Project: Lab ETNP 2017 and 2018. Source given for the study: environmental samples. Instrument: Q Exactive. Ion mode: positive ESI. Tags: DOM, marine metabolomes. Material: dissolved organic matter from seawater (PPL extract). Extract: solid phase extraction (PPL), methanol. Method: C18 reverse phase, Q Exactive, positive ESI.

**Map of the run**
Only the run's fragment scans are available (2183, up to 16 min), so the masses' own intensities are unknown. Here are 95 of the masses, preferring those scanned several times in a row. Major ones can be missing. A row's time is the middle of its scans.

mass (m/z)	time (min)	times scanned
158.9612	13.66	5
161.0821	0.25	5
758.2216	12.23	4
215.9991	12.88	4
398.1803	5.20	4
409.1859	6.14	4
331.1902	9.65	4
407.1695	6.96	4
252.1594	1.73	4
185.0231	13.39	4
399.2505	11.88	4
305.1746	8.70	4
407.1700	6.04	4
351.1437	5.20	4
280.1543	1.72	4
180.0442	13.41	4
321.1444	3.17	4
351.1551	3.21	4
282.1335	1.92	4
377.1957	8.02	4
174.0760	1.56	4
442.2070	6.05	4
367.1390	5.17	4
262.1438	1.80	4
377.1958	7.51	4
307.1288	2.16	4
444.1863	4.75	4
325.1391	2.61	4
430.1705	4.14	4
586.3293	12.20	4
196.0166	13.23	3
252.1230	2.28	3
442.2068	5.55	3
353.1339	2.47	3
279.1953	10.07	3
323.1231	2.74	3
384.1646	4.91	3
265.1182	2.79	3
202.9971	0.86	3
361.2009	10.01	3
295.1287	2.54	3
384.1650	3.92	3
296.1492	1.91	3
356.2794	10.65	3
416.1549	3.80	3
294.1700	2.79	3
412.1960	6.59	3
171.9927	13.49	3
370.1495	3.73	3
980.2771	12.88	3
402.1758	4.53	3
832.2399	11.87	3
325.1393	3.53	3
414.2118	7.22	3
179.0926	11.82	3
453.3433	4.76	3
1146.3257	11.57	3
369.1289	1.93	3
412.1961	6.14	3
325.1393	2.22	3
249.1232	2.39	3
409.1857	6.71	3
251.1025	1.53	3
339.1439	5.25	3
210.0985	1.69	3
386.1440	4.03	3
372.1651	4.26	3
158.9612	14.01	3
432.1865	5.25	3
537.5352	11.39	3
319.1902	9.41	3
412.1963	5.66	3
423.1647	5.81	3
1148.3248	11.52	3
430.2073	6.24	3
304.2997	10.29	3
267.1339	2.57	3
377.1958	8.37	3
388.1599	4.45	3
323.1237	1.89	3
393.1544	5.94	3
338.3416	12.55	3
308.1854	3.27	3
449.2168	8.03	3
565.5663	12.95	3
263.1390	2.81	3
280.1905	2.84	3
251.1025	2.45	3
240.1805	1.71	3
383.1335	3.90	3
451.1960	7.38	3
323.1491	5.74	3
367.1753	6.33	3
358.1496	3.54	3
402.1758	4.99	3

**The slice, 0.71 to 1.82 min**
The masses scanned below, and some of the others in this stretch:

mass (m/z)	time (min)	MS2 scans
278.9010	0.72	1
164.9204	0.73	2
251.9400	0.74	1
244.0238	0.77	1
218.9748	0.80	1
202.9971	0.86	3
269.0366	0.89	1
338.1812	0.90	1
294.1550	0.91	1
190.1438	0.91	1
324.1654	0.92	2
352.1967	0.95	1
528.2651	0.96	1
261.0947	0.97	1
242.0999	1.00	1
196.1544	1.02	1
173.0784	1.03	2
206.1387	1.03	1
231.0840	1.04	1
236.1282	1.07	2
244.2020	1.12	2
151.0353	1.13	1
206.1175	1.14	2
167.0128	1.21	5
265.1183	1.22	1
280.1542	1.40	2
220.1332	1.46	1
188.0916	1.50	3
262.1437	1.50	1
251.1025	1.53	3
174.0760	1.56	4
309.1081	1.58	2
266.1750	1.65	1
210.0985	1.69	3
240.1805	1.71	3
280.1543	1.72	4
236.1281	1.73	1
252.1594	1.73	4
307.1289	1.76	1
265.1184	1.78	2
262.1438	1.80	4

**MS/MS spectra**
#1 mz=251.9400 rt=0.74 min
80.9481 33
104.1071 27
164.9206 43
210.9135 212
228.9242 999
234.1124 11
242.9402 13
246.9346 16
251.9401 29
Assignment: Reads as inorganic or metal-containing ion. Confidence 0.80.

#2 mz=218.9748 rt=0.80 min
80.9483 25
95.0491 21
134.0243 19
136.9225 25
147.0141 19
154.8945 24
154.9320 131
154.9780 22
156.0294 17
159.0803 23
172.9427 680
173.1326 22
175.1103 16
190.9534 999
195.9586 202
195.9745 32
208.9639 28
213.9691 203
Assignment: Reads as inorganic or metal-containing ion. Confidence 0.80.

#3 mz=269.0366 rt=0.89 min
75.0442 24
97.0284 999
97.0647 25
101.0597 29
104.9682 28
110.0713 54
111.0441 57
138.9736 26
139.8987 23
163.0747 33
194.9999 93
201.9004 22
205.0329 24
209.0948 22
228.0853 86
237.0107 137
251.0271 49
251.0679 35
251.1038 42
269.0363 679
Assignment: Precursor loses CH4O to 237.0107. Candidate ion formulas, none certain: C16H10ClO2+ 0.15. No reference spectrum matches.

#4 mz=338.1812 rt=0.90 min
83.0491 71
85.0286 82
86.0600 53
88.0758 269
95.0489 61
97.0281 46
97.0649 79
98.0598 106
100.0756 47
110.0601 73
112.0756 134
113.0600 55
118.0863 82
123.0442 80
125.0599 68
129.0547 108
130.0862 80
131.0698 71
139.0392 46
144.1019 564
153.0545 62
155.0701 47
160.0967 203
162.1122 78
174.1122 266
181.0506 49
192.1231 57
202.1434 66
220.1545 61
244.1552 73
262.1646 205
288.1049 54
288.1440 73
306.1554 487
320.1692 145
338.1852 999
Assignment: Precursor loses CH4O to 306.1554, C6H10O4 to 192.1231. Candidate ion formulas, none certain: C14H28NO8+ 0.90. Assuming C14H28NO8+: assigned ions: 306.1554 C13H24NO7+, 288.1440 C13H22NO6+, 262.1646 C12H24NO5+, 244.1552 C12H22NO4+, 220.1545 C10H22NO4+, 202.1434 C10H20NO3+, 192.1231 C8H18NO4+, 174.1122 C8H16NO3+, 162.1122 C7H16NO3+, 160.0967 C7H14NO3+, 155.0701 C8H11O3+, 153.0545 C8H9O3+, 144.1019 C7H14NO2+, 139.0392 C7H7O3+, 131.0698 C6H11O3+, 130.0862 C6H12NO2+, 129.0547 C6H9O3+, 125.0599 C7H9O2+, 123.0442 C7H7O2+, 118.0863 C5H12NO2+, 113.0600 C6H9O2+, 112.0756 C6H10NO+, 110.0601 C6H8NO+, 100.0756 C5H10NO+, 98.0598 C5H8NO+, 97.0649 C6H9O+, 97.0281 C5H5O2+, 95.0489 C6H7O+, 88.0758 C4H10NO+, 86.0600 C4H8NO+, 85.0286 C4H5O2+, 83.0491 C5H7O+. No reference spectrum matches.

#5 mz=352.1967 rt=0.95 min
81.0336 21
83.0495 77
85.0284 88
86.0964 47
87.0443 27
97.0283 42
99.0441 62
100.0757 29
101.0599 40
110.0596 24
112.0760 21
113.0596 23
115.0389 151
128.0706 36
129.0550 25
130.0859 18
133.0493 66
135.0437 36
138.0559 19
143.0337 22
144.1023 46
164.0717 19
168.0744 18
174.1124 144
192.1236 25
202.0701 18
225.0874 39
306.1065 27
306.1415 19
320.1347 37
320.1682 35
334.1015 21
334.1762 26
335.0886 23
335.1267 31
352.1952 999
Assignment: Ion C15H30NO8+, likely [M+H]+ of C15H29NO8; structure open. A better scan would help confirm this. Confidence 0.90.
Peak formulas, by exact mass:
- 81.0336 = C5H5O+
- 83.0495 = C5H7O+
- 85.0284 = C4H5O2+
- 86.0964 = C5H12N+
- 87.0443 = C4H7O2+
- 97.0283 = C5H5O2+
- 99.0441 = C5H7O2+
- 100.0757 = C5H10NO+
- 101.0599 = C5H9O2+
- 110.0596 = C6H8NO+
- 112.0760 = C6H10NO+
- 113.0596 = C6H9O2+
- 115.0389 = C5H7O3+
- 128.0706 = C6H10NO2+
- 129.0550 = C6H9O3+
- 130.0859 = C6H12NO2+
- 133.0493 = C5H9O4+
- 135.0437 = C8H7O2+
- 138.0559 = C7H8NO2+
- 143.0337 = C6H7O4+
- 144.1023 = C7H14NO2+
- 174.1124 = C8H16NO3+
- 192.1236 = C8H18NO4+
- 352.1952 = C15H30NO8+ (precursor)

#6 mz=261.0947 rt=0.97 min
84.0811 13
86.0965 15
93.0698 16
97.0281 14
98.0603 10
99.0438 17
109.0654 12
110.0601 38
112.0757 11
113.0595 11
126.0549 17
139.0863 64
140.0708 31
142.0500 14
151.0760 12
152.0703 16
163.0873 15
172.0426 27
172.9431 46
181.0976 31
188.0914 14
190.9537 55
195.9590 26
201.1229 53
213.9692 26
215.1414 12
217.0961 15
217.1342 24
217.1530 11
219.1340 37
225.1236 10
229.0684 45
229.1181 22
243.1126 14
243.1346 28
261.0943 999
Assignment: Precursor loses CH4O to 229.0684. Low-mass fragments fit 152.0703 C8H10NO2+, 142.0500 C6H8NO3+, 140.0708 C7H10NO2+, 139.0863 C7H11N2O+, 126.0549 C6H8NO2+, 113.0595 C6H9O2+, 112.0757 C6H10NO+, 110.0601 C6H8NO+, 99.0438 C5H7O2+, 98.0603 C5H8NO+, 97.0281 C5H5O2+, 93.0698 C7H9+, 86.0965 C5H12N+, 84.0811 C5H10N+. Often a marker: 86.0965 (leucine or isoleucine immonium), 84.0811 (lysine or pipecolate immonium); isomers are possible. Formula: undetermined. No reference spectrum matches.

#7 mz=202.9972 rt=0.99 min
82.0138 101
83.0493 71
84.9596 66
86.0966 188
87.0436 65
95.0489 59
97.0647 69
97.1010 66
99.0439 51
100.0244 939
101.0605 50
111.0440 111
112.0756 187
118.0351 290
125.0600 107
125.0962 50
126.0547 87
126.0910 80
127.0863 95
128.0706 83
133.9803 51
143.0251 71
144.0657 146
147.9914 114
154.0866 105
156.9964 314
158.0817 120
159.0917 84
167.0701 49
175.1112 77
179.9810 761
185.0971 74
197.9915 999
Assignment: Formula: undetermined. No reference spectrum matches.

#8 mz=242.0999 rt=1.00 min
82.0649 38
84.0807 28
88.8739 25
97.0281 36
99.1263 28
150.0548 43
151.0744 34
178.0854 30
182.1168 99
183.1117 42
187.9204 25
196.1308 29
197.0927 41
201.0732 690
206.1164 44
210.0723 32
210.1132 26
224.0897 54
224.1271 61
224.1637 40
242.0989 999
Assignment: Best ion formula, uncertain: C9H17NNaO5+. A better scan would help confirm this. Confidence 0.75.
Peak formulas, by exact mass:
- 82.0649 = C5H8N+
- 84.0807 = C5H10N+
- 97.0281 = C5H5O2+
- 150.0548 = C8H8NO2+
- 151.0744 = C9H11O2+
- 201.0732 = C7H14NaO5+
- 224.0897 = C9H15NNaO4+
- 242.0989 = C9H17NNaO5+ (precursor)

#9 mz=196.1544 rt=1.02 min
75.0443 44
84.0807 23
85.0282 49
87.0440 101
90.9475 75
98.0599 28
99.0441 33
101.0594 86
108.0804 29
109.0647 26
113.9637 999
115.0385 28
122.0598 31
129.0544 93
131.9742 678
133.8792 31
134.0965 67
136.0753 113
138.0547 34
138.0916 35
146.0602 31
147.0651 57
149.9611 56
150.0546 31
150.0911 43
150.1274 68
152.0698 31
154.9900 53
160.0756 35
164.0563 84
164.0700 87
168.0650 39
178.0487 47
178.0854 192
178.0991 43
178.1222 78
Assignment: Reads as inorganic or metal-containing ion. A better scan would help confirm this. Confidence 0.78.

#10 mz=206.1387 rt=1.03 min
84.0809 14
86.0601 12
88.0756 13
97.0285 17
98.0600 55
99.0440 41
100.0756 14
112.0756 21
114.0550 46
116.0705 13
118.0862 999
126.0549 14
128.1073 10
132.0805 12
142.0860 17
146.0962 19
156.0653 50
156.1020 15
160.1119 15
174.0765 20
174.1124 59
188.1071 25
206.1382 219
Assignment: Ion C9H20NO4+, likely [M+H]+ of C9H19NO4; structure open. Confidence 0.77.
Peak formulas, by exact mass:
- 98.0600 = C5H8NO+
- 99.0440 = C5H7O2+
- 118.0862 = C5H12NO2+
- 174.1124 = C8H16NO3+
- 206.1382 = C9H20NO4+ (precursor)

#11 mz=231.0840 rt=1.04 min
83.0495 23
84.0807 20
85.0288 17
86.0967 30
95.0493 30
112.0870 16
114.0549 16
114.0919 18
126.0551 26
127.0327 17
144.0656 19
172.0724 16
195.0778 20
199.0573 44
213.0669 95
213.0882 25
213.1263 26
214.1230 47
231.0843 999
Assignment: Precursor loses CH4O to 199.0573. Low-mass fragments fit 126.0551 C6H8NO2+, 114.0549 C5H8NO2+, 112.0870 C5H10N3+, 95.0493 C6H7O+, 84.0807 C5H10N+. Often a marker: 84.0807 (lysine or pipecolate immonium); isomers are possible. Formula: undetermined. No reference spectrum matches.

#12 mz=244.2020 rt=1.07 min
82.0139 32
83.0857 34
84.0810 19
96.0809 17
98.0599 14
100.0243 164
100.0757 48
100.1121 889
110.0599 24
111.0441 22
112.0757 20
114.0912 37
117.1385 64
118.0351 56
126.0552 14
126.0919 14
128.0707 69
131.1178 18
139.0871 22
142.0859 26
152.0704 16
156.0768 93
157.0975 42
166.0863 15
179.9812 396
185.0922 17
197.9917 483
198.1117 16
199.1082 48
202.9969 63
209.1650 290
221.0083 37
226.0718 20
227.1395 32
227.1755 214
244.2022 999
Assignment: Ion C12H26N3O2+, likely [M+H]+ of C12H25N3O2; structure open. Confidence 0.85.
Peak formulas, by exact mass:
- 100.0757 = C5H10NO+
- 100.1121 = C6H14N+
- 114.0912 = C6H12NO+
- 117.1385 = C6H17N2+
- 128.0707 = C6H10NO2+
- 157.0975 = C7H13N2O2+
- 209.1650 = C12H21N2O+
- 227.1755 = C12H23N2O2+
- 244.2022 = C12H26N3O2+ (precursor)
Candidates for C12H25N3O2 [M+H]+, with the chance of each:
- 0.27 N'-(6-aminohexyl)hexanediamide, NCCCCCCNC(=O)CCCCC(N)=O
- 0.73 other

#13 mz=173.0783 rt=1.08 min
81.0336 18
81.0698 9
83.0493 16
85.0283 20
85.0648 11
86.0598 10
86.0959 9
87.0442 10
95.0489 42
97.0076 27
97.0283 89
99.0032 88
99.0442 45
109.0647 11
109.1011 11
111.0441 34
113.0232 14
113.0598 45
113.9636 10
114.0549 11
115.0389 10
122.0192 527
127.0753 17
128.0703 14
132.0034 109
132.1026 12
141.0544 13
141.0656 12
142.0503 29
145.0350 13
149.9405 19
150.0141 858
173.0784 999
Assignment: Best ion formula, uncertain: C6H14NaO4+. Much of the strong signal is not assigned to this ion.

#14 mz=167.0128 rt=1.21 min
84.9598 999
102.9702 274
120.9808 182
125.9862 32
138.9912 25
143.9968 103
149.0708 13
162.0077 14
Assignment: Reads as inorganic or metal-containing ion. Confidence 0.80.

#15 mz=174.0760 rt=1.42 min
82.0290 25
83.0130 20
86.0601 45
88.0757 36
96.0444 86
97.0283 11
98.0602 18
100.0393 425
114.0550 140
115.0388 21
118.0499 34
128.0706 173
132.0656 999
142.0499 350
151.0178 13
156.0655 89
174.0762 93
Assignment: Ion C7H12NO4+, likely [M+H]+ of C7H11NO4; structure open. Confidence 0.90.
Peak formulas, by exact mass:
- 86.0601 = C4H8NO+
- 96.0444 = C5H6NO+
- 100.0393 = C4H6NO2+
- 114.0550 = C5H8NO2+
- 128.0706 = C6H10NO2+
- 132.0656 = C5H10NO3+
- 142.0499 = C6H8NO3+
- 156.0655 = C7H10NO3+
- 174.0762 = C7H12NO4+ (precursor)

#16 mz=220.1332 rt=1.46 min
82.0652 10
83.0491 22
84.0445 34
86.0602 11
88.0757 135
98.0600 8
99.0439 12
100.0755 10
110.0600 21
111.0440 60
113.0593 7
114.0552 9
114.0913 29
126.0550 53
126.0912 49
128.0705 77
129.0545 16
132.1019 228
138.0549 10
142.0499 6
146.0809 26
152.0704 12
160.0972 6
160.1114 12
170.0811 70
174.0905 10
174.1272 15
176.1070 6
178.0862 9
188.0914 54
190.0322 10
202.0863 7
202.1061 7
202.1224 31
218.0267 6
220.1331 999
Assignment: Ion C13H18NO2+, likely [M+H]+ of C13H17NO2; structure open. Confidence 0.77.
Peak formulas, by exact mass:
- 82.0652 = C5H8N+
- 83.0491 = C5H7O+
- 84.0445 = C4H6NO+
- 86.0602 = C4H8NO+
- 88.0757 = C4H10NO+
- 99.0439 = C5H7O2+
- 100.0755 = C5H10NO+
- 110.0600 = C6H8NO+
- 111.0440 = C6H7O2+
- 114.0913 = C6H12NO+
- 126.0550 = C6H8NO2+
- 126.0912 = C7H12NO+
- 128.0705 = C6H10NO2+
- 132.1019 = C6H14NO2+
- 138.0549 = C7H8NO2+
- 152.0704 = C8H10NO2+
- 160.1114 = C11H14N+
- 174.0905 = C11H12NO+
- 174.1272 = C12H16N+
- 202.1224 = C13H16NO+
- 220.1331 = C13H18NO2+ (precursor)

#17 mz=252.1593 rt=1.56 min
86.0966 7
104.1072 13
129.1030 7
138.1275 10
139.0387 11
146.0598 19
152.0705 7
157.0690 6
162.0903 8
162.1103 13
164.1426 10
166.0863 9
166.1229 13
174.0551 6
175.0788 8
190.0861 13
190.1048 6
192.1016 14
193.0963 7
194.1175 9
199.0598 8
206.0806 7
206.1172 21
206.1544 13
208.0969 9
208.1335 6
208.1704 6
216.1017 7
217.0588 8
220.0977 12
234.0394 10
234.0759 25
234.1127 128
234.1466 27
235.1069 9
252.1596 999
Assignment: Best ion formula, uncertain: C14H22NO3+.

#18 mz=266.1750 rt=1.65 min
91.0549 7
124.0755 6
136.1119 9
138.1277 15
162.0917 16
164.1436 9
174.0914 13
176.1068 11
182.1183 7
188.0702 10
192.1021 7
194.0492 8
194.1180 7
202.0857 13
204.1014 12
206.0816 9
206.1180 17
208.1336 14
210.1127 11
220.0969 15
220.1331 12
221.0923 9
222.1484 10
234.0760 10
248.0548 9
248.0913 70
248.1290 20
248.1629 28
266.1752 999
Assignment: The ion is C15H24NO3+. A better scan would help confirm this.

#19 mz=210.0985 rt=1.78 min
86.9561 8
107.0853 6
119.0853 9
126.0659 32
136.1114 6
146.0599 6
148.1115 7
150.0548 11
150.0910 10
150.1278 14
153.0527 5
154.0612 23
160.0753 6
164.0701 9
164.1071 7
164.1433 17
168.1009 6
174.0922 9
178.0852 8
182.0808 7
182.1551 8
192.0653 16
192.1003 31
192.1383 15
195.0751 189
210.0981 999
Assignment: Ion C8H12N5O2+, likely [M+H]+ of C8H11N5O2; structure open. A better scan would help confirm this. Confidence 0.90.
Peak formulas, by exact mass:
- 126.0659 = C5H8N3O+
- 154.0612 = C6H8N3O2+
- 195.0751 = C7H9N5O2+•
- 210.0981 = C8H12N5O2+ (precursor)

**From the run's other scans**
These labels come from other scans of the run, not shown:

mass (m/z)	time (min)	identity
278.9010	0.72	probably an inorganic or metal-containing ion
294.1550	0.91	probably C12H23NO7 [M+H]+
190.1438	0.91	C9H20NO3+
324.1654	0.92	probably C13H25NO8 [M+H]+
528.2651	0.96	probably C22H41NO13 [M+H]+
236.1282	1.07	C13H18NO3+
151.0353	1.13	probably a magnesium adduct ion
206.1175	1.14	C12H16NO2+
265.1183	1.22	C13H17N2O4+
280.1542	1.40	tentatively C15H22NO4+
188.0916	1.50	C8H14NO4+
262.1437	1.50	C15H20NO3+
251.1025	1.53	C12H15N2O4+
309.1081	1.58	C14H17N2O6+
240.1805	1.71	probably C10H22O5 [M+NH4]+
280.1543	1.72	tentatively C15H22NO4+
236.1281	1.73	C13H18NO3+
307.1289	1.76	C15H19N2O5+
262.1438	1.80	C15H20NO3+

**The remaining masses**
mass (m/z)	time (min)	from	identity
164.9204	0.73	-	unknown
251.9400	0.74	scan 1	probably an inorganic or metal-containing ion
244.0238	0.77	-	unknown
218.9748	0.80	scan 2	probably an inorganic or metal-containing ion
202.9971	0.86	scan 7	unknown
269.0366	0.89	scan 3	unknown
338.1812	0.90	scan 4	unknown
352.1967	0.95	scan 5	probably C15H29NO8 [M+H]+
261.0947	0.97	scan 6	unknown
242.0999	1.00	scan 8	tentatively C9H17NNaO5+
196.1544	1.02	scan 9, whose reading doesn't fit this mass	unknown
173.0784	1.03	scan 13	tentatively C6H14NaO4+ (the spectrum may be mixed)
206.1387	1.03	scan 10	probably C9H19NO4 [M+H]+
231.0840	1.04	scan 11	unknown
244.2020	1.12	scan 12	probably C12H25N3O2 [M+H]+
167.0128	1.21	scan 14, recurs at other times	probably an inorganic or metal-containing ion (perhaps background, or a peak's tail)
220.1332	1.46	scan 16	probably C13H17NO2 [M+H]+
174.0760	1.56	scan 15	probably C7H11NO4 [M+H]+
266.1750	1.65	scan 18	probably C15H24NO3+
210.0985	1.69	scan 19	probably C8H11N5O2 [M+H]+
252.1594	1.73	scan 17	tentatively C14H22NO3+
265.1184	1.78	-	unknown